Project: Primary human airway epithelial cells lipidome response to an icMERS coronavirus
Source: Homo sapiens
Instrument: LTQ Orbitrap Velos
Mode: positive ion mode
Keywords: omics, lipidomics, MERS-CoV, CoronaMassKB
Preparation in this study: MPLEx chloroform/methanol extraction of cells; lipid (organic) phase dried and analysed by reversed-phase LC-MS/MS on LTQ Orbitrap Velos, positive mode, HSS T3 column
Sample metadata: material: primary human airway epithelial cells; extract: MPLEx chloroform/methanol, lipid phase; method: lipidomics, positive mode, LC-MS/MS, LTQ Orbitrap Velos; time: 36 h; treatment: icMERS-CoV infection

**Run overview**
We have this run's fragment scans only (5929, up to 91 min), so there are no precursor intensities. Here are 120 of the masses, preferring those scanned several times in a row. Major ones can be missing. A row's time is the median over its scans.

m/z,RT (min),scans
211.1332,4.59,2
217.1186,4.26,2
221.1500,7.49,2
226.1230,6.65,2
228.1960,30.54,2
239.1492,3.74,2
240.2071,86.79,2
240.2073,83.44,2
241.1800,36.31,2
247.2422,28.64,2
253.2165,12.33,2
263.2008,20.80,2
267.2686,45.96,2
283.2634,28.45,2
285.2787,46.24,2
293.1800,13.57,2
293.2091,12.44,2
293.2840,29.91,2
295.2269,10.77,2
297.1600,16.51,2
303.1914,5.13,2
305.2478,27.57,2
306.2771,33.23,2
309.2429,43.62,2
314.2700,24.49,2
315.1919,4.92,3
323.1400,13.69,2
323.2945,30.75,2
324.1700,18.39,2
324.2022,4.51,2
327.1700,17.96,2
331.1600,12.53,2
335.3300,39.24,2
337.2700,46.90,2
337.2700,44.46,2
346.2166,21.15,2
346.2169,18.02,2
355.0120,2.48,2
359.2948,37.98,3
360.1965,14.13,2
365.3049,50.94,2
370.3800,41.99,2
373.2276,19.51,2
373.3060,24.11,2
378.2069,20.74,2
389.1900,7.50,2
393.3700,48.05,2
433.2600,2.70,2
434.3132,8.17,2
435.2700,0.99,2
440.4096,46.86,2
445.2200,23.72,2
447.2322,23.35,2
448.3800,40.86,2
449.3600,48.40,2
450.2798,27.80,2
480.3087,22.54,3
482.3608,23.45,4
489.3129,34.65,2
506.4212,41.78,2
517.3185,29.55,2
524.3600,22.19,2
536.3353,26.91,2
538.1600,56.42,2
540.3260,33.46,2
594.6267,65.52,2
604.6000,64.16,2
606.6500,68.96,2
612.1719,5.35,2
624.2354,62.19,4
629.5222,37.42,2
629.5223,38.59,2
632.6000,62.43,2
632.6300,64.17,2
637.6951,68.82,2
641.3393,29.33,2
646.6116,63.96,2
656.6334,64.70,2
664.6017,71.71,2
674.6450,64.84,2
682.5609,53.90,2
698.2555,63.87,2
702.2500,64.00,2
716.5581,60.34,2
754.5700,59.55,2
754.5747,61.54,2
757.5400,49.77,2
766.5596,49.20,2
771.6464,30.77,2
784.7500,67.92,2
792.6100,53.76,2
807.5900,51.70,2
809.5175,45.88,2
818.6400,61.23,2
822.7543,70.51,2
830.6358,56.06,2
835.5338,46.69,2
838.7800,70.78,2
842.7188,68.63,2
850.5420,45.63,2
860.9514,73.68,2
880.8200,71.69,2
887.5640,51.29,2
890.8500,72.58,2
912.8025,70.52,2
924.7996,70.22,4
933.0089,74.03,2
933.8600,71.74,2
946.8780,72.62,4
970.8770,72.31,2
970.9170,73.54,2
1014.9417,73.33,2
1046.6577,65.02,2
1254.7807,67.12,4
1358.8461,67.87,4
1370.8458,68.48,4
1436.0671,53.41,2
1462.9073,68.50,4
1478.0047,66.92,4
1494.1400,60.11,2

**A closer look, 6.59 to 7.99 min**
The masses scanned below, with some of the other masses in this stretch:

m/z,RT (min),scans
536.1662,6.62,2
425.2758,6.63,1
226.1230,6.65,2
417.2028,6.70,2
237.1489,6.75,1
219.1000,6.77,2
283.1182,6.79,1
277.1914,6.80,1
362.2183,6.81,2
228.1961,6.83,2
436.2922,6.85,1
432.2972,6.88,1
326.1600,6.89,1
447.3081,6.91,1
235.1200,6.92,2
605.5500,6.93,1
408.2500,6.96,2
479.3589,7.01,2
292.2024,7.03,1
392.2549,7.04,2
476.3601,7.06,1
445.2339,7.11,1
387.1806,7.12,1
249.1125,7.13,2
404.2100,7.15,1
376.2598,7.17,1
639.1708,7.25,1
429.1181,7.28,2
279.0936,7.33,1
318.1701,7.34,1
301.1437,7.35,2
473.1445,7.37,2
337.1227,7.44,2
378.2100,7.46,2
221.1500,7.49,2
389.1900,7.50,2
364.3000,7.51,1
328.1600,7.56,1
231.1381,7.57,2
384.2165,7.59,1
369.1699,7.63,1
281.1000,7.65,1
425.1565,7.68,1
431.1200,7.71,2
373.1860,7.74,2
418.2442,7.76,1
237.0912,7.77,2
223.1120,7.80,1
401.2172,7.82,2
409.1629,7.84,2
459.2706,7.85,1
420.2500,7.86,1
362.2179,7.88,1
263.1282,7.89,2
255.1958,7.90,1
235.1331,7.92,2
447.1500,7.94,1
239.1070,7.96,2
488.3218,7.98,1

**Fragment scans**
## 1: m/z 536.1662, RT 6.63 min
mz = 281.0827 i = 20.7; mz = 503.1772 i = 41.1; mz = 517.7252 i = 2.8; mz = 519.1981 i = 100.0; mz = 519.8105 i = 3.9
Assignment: Likely siloxane background ion. A better scan would help confirm this.

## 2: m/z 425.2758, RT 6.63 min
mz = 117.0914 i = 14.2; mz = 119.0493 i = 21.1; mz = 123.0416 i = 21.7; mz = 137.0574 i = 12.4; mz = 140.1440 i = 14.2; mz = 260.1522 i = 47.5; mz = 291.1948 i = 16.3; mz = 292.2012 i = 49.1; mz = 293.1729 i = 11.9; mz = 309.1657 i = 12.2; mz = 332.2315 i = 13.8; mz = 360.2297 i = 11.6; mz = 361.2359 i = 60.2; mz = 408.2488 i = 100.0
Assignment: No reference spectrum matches. Tentative formulas, best first: C21H37N4O5+, score 0.78; C24H38N2NaO3+, score 0.09. Under C21H37N4O5+: fragment formulas: 408.2488 C21H34N3O5+, 360.2297 C20H30N3O3+, 292.2012 C16H26N3O2+, 291.1948 C18H27O3+, 140.1440 C9H18N+, 119.0493 C8H7O+, 117.0914 C6H13O2+. Mass differences fit NH3 to 408.2488.

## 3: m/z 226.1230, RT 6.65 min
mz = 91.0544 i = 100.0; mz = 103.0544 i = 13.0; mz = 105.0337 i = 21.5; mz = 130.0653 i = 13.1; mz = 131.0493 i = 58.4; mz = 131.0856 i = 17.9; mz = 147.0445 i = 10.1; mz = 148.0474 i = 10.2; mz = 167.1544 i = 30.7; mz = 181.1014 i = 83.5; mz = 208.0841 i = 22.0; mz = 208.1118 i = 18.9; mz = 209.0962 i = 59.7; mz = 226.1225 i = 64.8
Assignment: Ion C15H16NO+, likely [M+H]+ of C15H15NO; structure open.
Annotated peaks: 226.1225: C15H16NO+ precursor; 209.0962: C15H13O+ loss of NH3; 208.1118: C15H14N+ loss of H2O; 181.1014: C14H13+ loss of CH3NO; 131.0856: C10H11+ loss of C5H5NO; 131.0493: C9H7O+ loss of C6H9N; 130.0653: C9H8N+ loss of C6H8O; 105.0337: C7H5O+; 103.0544: C8H7+; 91.0544: C7H7+

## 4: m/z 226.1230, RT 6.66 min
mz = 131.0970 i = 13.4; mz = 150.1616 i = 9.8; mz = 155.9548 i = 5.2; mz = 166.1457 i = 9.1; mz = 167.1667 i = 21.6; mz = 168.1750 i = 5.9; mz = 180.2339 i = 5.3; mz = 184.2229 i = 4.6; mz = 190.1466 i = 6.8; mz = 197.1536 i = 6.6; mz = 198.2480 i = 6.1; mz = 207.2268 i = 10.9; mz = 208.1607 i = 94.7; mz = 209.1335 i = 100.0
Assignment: The ion is C15H16NO+. A better scan would help confirm this. Some main peaks are unassigned, so the spectrum may be mixed.

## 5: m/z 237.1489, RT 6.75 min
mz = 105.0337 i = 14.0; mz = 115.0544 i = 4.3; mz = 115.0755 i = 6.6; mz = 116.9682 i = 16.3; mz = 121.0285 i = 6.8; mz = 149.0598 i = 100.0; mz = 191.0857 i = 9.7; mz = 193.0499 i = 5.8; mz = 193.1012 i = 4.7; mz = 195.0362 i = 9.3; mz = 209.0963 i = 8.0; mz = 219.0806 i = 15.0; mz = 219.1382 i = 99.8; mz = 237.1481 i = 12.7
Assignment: Ion C14H21O3+, likely [M+H]+ of C14H20O3; structure open. Class: Organooxygen compounds.
Annotated peaks: 237.1481: C14H21O3+ precursor; 219.1382: C14H19O2+ loss of H2O; 149.0598: C9H9O2+ loss of C5H12O; 121.0285: C7H5O2+; 115.0755: C6H11O2+; 115.0544: C9H7+; 105.0337: C7H5O+

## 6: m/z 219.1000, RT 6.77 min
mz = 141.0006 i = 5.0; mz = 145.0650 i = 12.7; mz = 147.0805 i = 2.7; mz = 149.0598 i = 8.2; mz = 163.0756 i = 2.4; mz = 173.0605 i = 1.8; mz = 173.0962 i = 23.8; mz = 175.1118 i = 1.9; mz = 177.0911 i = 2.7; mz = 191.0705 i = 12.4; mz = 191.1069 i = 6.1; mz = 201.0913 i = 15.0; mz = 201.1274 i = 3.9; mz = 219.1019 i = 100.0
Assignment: The ion is C13H15O3+.
Annotated peaks: 219.1019: C13H15O3+ precursor; 201.0913: C13H13O2+ loss of H2O; 191.1069: C12H15O2+ loss of CO; 191.0705: C11H11O3+ loss of C2H4; 177.0911: C11H13O2+ loss of C2H2O; 175.1118: C12H15O+ loss of CO2; 173.0962: C12H13O+ loss of CH2O2; 173.0605: C11H9O2+ loss of C2H6O; 163.0756: C10H11O2+ loss of C3H4O; 149.0598: C9H9O2+ loss of C4H6O; 147.0805: C10H11O+ loss of C3H4O2; 145.0650: C10H9O+ loss of C3H6O2

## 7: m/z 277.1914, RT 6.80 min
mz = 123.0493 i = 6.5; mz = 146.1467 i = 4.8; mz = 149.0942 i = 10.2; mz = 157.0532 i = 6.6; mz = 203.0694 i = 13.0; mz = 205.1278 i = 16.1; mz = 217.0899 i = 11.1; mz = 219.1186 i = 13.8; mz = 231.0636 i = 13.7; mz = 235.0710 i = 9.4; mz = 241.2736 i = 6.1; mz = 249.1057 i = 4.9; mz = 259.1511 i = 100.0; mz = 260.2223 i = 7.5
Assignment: Ion formula probably C16H25N2O2+. A better scan would help confirm this. Some main peaks are unassigned, so the spectrum may be mixed.

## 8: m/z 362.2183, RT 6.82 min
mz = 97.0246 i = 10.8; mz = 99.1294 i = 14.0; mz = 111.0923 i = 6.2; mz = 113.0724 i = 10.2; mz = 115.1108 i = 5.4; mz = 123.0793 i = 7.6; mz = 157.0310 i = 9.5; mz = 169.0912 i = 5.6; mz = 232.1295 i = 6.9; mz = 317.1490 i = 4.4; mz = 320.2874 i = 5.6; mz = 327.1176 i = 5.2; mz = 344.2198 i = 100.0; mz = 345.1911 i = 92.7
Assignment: Ion formula probably C17H32NO7+. A better scan would help confirm this.

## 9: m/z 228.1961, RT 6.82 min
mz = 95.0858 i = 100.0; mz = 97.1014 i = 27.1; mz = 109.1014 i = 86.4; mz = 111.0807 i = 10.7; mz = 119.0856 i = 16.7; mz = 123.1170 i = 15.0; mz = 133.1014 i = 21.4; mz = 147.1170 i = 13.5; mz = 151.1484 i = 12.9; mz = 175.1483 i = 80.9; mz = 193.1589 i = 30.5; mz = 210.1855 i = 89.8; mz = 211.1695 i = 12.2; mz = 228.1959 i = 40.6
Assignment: The ion is C13H26NO2+.
Annotated peaks: 228.1959: C13H26NO2+ precursor; 211.1695: C13H23O2+ loss of NH3; 210.1855: C13H24NO+ loss of H2O; 193.1589: C13H21O+ loss of H2O + NH3; 175.1483: C13H19+ loss of 2 H2O + NH3; 151.1484: C11H19+ loss of C2H7NO2; 147.1170: C11H15+; 133.1014: C10H13+; 123.1170: C9H15+; 119.0856: C9H11+; 111.0807: C7H11O+; 109.1014: C8H13+; 97.1014: C7H13+; 95.0858: C7H11+

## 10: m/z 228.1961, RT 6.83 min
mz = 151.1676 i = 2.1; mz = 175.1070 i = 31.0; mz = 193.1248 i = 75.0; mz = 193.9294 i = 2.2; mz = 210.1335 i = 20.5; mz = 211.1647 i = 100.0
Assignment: The ion is C13H26NO2+. A better scan would help confirm this. Some main peaks are unassigned, so the spectrum may be mixed.

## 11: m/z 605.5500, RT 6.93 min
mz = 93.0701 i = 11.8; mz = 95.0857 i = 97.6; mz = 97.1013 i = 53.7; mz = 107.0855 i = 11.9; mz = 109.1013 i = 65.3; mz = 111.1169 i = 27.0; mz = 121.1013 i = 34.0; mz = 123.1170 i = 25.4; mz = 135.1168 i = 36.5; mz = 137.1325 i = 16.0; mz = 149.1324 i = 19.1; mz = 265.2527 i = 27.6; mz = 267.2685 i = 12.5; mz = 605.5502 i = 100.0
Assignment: The ion is C39H73O4+.
Annotated peaks: 605.5502: C39H73O4+ precursor; 267.2685: C18H35O+; 265.2527: C18H33O+; 149.1324: C11H17+; 137.1325: C10H17+; 135.1168: C10H15+; 123.1170: C9H15+; 121.1013: C9H13+; 111.1169: C8H15+; 109.1013: C8H13+; 107.0855: C8H11+; 97.1013: C7H13+; 95.0857: C7H11+; 93.0701: C7H9+

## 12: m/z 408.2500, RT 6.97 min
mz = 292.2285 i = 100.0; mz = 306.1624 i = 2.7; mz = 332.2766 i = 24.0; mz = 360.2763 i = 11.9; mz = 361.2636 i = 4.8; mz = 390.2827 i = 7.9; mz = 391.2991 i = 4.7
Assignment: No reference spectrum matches. Tentative formulas, best first: C19H39NO6P+, score 0.10.

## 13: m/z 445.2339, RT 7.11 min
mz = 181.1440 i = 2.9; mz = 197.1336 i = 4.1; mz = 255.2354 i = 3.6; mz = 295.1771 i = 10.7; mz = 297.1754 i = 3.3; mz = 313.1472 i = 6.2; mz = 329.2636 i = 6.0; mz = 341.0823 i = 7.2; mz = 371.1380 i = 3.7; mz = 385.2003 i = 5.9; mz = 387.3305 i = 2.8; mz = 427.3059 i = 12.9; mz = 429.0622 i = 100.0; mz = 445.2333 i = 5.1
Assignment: Likely siloxane background ion. A better scan would help confirm this.

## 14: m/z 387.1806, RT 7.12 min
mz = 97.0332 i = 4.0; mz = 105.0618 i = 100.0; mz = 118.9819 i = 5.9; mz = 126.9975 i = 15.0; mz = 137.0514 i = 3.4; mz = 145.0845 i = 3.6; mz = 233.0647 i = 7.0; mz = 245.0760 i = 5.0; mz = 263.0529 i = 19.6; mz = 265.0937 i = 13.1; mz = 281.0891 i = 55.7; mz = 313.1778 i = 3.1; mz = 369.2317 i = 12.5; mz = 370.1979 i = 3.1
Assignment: Ion formula probably C22H27O6+. A better scan would help confirm this. Some main peaks are unassigned, so the spectrum may be mixed.

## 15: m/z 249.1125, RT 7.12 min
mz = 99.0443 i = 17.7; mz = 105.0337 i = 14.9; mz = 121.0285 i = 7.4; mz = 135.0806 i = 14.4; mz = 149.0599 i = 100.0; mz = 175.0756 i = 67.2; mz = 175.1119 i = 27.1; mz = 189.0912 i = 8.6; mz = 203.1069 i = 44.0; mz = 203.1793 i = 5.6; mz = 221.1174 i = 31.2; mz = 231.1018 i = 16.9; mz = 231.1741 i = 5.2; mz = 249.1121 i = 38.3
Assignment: The ion is C14H17O4+.
Annotated peaks: 249.1121: C14H17O4+ precursor; 231.1018: C14H15O3+ loss of H2O; 221.1174: C13H17O3+ loss of CO; 203.1069: C13H15O2+ loss of CH2O2; 189.0912: C12H13O2+ loss of C2H4O2; 175.1119: C12H15O+ loss of C2H2O3; 175.0756: C11H11O2+ loss of C3H6O2; 149.0599: C9H9O2+; 135.0806: C9H11O+; 121.0285: C7H5O2+; 105.0337: C7H5O+; 99.0443: C5H7O2+

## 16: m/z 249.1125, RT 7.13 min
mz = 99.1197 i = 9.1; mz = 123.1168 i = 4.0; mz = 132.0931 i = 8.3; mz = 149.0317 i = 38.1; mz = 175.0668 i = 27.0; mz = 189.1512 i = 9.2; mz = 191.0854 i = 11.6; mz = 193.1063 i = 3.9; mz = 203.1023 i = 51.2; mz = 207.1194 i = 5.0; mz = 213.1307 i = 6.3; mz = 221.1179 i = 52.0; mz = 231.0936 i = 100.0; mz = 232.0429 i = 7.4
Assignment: Ion formula probably C14H17O4+. Some main peaks are unassigned, so the spectrum may be mixed.

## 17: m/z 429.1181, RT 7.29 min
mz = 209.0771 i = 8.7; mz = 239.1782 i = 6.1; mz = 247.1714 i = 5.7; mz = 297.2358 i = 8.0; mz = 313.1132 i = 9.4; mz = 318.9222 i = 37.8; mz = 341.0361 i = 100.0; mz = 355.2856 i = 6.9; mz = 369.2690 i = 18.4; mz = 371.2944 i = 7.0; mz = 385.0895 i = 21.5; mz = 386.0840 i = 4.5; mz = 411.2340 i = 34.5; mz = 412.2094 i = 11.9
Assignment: Ion formula probably C22H21O9+. A better scan would help confirm this. Some main peaks are unassigned, so the spectrum may be mixed.

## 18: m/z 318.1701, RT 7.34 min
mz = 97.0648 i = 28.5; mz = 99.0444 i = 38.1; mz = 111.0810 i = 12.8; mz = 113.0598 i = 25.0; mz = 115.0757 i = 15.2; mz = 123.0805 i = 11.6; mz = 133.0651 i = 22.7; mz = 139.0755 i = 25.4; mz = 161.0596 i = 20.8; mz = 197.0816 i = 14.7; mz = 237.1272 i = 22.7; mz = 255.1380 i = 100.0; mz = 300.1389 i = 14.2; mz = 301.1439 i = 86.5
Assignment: Ion C18H24NO4+, likely [M+NH4]+ of C18H20O4; structure open.
Annotated peaks: 301.1439: C18H21O4+ loss of NH3; 255.1380: C17H19O2+ loss of CH5NO2; 237.1272: C17H17O+; 197.0816: C10H13O4+; 161.0596: C10H9O2+; 139.0755: C8H11O2+; 133.0651: C9H9O+; 123.0805: C8H11O+; 115.0757: C6H11O2+; 113.0598: C6H9O2+; 111.0810: C7H11O+; 99.0444: C5H7O2+; 97.0648: C6H9O+

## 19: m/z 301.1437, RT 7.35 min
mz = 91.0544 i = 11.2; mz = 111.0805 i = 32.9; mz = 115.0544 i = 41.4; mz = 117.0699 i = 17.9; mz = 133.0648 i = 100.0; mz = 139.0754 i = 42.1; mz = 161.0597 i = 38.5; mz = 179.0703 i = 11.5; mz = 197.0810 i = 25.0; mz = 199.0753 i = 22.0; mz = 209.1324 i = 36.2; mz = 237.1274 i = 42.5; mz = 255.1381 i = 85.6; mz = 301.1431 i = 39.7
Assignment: The ion is C18H21O4+.
Annotated peaks: 301.1431: C18H21O4+ precursor; 255.1381: C17H19O2+ loss of CH2O2; 237.1274: C17H17O+ loss of CH2O2 + H2O; 209.1324: C16H17+ loss of C2H4O4; 199.0753: C13H11O2+; 197.0810: C10H13O4+; 179.0703: C10H11O3+; 161.0597: C10H9O2+; 139.0754: C8H11O2+; 133.0648: C9H9O+; 117.0699: C9H9+; 115.0544: C9H7+; 111.0805: C7H11O+; 91.0544: C7H7+

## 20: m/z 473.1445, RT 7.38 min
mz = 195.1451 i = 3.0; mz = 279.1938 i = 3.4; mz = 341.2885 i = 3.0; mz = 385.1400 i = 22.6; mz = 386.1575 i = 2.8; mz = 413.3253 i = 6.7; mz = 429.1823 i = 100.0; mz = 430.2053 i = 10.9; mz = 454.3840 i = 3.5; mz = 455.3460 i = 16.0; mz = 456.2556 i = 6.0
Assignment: Ion formula probably C24H25O10+. A better scan would help confirm this. Some main peaks are unassigned, so the spectrum may be mixed.

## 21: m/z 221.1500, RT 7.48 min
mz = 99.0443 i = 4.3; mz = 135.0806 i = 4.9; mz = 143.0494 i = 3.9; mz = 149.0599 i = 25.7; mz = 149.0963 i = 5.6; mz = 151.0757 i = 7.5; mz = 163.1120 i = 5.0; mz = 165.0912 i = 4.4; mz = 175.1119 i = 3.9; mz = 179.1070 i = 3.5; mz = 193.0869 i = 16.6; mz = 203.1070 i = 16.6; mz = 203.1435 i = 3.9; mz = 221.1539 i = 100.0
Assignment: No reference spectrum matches. No confident formula. Small ions: 99.0443 C5H7O2+.

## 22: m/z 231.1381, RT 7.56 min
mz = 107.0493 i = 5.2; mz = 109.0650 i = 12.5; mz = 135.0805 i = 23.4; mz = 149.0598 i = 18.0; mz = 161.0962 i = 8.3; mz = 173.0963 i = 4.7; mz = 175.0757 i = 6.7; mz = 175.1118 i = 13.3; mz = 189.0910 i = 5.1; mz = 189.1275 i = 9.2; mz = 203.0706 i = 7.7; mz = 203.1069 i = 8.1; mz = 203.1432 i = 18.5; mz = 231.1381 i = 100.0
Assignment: The ion is C15H19O2+.
Annotated peaks: 231.1381: C15H19O2+ precursor; 203.1432: C14H19O+ loss of CO; 203.1069: C13H15O2+ loss of C2H4; 189.1275: C13H17O+ loss of C2H2O; 189.0910: C12H13O2+ loss of C3H6; 175.1118: C12H15O+ loss of C3H4O; 175.0757: C11H11O2+ loss of C4H8; 173.0963: C12H13O+ loss of C3H6O; 161.0962: C11H13O+ loss of C4H6O; 149.0598: C9H9O2+ loss of C6H10; 135.0805: C9H11O+ loss of C6H8O; 109.0650: C7H9O+; 107.0493: C7H7O+

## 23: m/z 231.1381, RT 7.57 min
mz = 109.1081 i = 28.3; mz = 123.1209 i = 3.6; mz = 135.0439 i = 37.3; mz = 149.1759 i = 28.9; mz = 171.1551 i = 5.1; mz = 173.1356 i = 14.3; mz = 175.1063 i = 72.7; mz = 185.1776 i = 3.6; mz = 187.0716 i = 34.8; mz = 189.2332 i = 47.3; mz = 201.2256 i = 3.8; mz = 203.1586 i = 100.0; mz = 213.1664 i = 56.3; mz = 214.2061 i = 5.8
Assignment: The ion is C15H19O2+. A better scan would help confirm this. Some main peaks are unassigned, so the spectrum may be mixed.

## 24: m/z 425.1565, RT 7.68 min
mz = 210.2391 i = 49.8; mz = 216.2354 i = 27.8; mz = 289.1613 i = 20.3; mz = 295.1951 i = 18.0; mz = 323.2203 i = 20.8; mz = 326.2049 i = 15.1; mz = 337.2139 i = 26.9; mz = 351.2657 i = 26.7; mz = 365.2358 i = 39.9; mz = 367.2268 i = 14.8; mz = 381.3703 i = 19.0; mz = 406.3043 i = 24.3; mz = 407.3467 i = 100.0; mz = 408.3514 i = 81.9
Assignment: Ion formula probably C22H26NaO7+.

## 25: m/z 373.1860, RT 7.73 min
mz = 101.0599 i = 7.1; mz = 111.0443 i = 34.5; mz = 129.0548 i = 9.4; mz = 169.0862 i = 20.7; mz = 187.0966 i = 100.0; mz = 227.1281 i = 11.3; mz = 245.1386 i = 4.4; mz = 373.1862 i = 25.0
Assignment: The ion is C18H29O8+.
Annotated peaks: 373.1862: C18H29O8+ precursor; 245.1386: C12H21O5+; 227.1281: C12H19O4+; 187.0966: C9H15O4+; 169.0862: C9H13O3+; 129.0548: C6H9O3+; 111.0443: C6H7O2+; 101.0599: C5H9O2+

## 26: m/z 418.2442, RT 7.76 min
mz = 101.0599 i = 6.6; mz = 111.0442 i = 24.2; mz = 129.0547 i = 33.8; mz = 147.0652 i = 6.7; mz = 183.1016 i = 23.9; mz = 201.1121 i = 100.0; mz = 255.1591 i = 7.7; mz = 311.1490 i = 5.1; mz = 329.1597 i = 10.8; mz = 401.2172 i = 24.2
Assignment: Formula C20H32O8, ion [M+NH4]+. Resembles (AA-BD)2 cylic (O=C1CCCCC(=O)OCCCCOC(=O)CCCCC(=O)OCCCCO1) but not peak for peak; possibly an isomer.
Annotated peaks: 401.2172: C20H33O8+ loss of NH3; 255.1591: C14H23O4+; 201.1121: C10H17O4+; 183.1016: C10H15O3+; 147.0652: C6H11O4+; 129.0547: C6H9O3+; 111.0442: C6H7O2+; 101.0599: C5H9O2+

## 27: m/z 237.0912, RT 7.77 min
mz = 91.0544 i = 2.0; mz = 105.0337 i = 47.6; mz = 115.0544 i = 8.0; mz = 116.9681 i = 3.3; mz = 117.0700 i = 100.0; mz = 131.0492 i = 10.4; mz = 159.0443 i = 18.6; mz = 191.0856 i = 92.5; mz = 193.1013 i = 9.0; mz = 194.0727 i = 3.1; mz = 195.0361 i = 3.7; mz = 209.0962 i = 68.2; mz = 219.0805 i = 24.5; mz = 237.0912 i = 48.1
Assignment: Ion formula probably C16H13O2+.
Annotated peaks: 237.0912: C16H13O2+ precursor; 219.0805: C16H11O+ loss of H2O; 209.0962: C15H13O+ loss of CO; 193.1013: C15H13+ loss of CO2; 191.0856: C15H11+ loss of CH2O2; 159.0443: C10H7O2+ loss of C6H6; 131.0492: C9H7O+; 117.0700: C9H9+; 115.0544: C9H7+; 105.0337: C7H5O+

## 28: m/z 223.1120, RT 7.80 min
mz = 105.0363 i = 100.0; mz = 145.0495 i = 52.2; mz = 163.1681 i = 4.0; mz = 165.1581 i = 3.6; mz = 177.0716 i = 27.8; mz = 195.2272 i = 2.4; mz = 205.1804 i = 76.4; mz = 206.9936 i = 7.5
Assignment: The ion is C16H15O+. A better scan would help confirm this. Some main peaks are unassigned, so the spectrum may be mixed.

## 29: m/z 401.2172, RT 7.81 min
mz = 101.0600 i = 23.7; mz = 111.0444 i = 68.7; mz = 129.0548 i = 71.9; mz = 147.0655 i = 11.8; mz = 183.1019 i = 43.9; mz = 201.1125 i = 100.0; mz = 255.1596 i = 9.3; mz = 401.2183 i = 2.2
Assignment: Appears at about the same time as scan 26, and the two masses fit one molecule, C20H32O8, as [M+NH4]+ there and [M+H]+ here. So this ion is probably C20H33O8+.
Annotated peaks: 401.2183: C20H33O8+ precursor; 255.1596: C14H23O4+; 201.1125: C10H17O4+; 183.1019: C10H15O3+; 147.0655: C6H11O4+; 129.0548: C6H9O3+; 111.0444: C6H7O2+; 101.0600: C5H9O2+

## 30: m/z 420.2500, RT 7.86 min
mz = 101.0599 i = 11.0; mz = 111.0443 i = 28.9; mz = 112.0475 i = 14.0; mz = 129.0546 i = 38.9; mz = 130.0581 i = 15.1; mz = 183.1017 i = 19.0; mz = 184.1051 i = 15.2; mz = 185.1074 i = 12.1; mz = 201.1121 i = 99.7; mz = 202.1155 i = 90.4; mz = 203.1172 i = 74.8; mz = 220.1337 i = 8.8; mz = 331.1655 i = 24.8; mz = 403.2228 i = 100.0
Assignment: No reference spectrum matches. No confident formula. Mass differences fit NH3 to 403.2228. Small ions: 111.0443 C6H7O2+.

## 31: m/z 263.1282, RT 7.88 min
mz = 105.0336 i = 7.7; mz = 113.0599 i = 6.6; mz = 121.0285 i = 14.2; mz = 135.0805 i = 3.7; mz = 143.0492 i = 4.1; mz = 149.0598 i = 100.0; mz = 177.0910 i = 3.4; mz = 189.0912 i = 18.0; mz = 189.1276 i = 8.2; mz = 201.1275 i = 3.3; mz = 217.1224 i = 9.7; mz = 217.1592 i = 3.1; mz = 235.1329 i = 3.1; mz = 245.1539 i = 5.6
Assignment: The ion is C15H19O4+.
Annotated peaks: 217.1224: C14H17O2+ loss of CH2O2; 189.1276: C13H17O+ loss of C2H2O3; 189.0912: C12H13O2+ loss of C3H6O2; 149.0598: C9H9O2+; 143.0492: C10H7O+; 121.0285: C7H5O2+; 113.0599: C6H9O2+; 105.0336: C7H5O+

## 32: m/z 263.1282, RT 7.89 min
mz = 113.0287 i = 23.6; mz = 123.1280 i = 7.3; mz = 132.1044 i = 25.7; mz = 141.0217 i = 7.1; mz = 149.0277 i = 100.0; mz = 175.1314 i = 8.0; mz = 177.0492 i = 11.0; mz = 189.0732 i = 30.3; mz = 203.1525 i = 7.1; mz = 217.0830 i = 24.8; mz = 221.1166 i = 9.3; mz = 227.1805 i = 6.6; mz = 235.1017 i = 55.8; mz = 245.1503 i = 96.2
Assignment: The ion is C15H19O4+. A better scan would help confirm this. Some main peaks are unassigned, so the spectrum may be mixed.

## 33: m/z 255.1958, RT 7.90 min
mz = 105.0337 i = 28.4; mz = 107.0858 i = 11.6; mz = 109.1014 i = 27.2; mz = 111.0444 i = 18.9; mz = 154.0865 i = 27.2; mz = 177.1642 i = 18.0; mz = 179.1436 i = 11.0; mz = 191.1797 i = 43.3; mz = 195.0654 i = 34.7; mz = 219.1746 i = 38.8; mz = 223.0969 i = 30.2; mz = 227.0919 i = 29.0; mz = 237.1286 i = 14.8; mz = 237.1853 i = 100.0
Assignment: The ion is C15H27O3+.
Annotated peaks: 237.1853: C15H25O2+ loss of H2O; 219.1746: C15H23O+ loss of 2 H2O; 191.1797: C14H23+ loss of CH2O2 + H2O; 179.1436: C12H19O+ loss of C3H8O2; 177.1642: C13H21+ loss of C2H6O3; 111.0444: C6H7O2+; 109.1014: C8H13+; 107.0858: C8H11+; 105.0337: C7H5O+

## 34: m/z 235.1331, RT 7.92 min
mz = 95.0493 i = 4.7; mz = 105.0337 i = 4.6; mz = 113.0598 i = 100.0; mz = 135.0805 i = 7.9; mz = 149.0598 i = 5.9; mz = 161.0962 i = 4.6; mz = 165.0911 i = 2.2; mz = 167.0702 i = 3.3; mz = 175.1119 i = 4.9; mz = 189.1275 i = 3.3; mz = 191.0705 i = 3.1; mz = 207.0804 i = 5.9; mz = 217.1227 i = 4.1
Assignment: The ion is C14H19O3+.
Annotated peaks: 217.1227: C14H17O2+ loss of H2O; 175.1119: C12H15O+ loss of C2H4O2; 161.0962: C11H13O+ loss of C3H6O2; 149.0598: C9H9O2+ loss of C5H10O; 135.0805: C9H11O+; 113.0598: C6H9O2+; 105.0337: C7H5O+; 95.0493: C6H7O+

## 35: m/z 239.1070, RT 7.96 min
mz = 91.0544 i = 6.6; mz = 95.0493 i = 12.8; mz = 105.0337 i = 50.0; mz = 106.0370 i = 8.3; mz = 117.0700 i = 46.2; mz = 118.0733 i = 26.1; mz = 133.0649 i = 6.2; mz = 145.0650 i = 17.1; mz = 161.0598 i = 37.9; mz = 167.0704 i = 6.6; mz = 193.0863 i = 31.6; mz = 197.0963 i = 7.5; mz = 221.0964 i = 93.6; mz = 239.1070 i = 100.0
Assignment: Ion C16H15O2+, likely [M+H]+ of C16H14O2; structure open.
Annotated peaks: 239.1070: C16H15O2+ precursor; 221.0964: C16H13O+ loss of H2O; 197.0963: C14H13O+ loss of C2H2O; 161.0598: C10H9O2+ loss of C6H6; 145.0650: C10H9O+ loss of C6H6O; 133.0649: C9H9O+; 117.0700: C9H9+; 105.0337: C7H5O+; 95.0493: C6H7O+; 91.0544: C7H7+

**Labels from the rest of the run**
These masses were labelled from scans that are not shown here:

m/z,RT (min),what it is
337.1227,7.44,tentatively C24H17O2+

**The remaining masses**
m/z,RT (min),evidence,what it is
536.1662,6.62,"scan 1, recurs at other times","probably a siloxane background ion (perhaps background, or a peak's tail)"
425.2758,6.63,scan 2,unknown
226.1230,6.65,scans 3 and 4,probably C15H15NO [M+H]+
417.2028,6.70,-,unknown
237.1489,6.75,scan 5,probably C14H20O3 [M+H]+
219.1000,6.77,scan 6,C13H15O3+
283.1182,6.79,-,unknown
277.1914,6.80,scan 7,tentatively C16H25N2O2+ (the spectrum may be mixed)
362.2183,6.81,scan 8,tentatively C17H32NO7+
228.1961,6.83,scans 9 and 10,C13H26NO2+
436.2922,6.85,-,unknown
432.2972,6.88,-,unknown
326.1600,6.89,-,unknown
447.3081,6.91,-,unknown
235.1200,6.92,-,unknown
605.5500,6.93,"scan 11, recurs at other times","C39H73O4+ (perhaps background, or a peak's tail)"
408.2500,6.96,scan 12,unknown
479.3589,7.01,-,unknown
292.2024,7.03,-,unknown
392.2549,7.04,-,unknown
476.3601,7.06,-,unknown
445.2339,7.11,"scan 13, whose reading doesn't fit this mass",unknown
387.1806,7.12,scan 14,tentatively C22H27O6+ (the spectrum may be mixed)
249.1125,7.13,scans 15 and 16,C14H17O4+
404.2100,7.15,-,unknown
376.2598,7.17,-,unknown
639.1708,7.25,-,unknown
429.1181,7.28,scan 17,tentatively C22H21O9+ (the spectrum may be mixed)
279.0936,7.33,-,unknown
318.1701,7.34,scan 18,probably C18H20O4 [M+NH4]+
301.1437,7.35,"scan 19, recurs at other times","C18H21O4+ (perhaps background, or a peak's tail)"
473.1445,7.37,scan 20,tentatively C24H25O10+ (the spectrum may be mixed)
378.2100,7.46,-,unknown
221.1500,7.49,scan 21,unknown
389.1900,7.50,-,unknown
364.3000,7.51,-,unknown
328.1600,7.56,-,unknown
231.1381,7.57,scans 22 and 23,C15H19O2+
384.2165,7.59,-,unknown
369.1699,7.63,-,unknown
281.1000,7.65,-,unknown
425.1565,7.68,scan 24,tentatively C22H26NaO7+
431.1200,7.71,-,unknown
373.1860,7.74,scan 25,C18H29O8+
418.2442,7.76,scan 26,"tentatively (AA-BD)2 cylic or an isomer, C20H32O8 [M+NH4]+, usually a lab contaminant"
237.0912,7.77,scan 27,tentatively C16H13O2+
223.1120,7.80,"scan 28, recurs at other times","probably C16H15O+ (the spectrum may be mixed) (perhaps background, or a peak's tail)"
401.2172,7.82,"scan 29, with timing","probably [M+H]+ of the molecule that gives 418.2442 (tentatively (AA-BD)2 cylic or an isomer), usually a lab contaminant"
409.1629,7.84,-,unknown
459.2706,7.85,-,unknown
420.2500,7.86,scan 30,unknown
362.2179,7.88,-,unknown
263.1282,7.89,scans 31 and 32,C15H19O4+
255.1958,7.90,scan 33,C15H27O3+
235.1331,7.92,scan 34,C14H19O3+
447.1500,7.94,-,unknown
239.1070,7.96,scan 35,probably C16H14O2 [M+H]+
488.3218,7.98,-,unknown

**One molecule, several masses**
- At 7.76 min, 2 masses probably come from one molecule, tentatively (AA-BD)2 cylic or an isomer (C20H32O8), usually a lab contaminant: 418.2442 [M+NH4]+ and 401.2172 [M+H]+.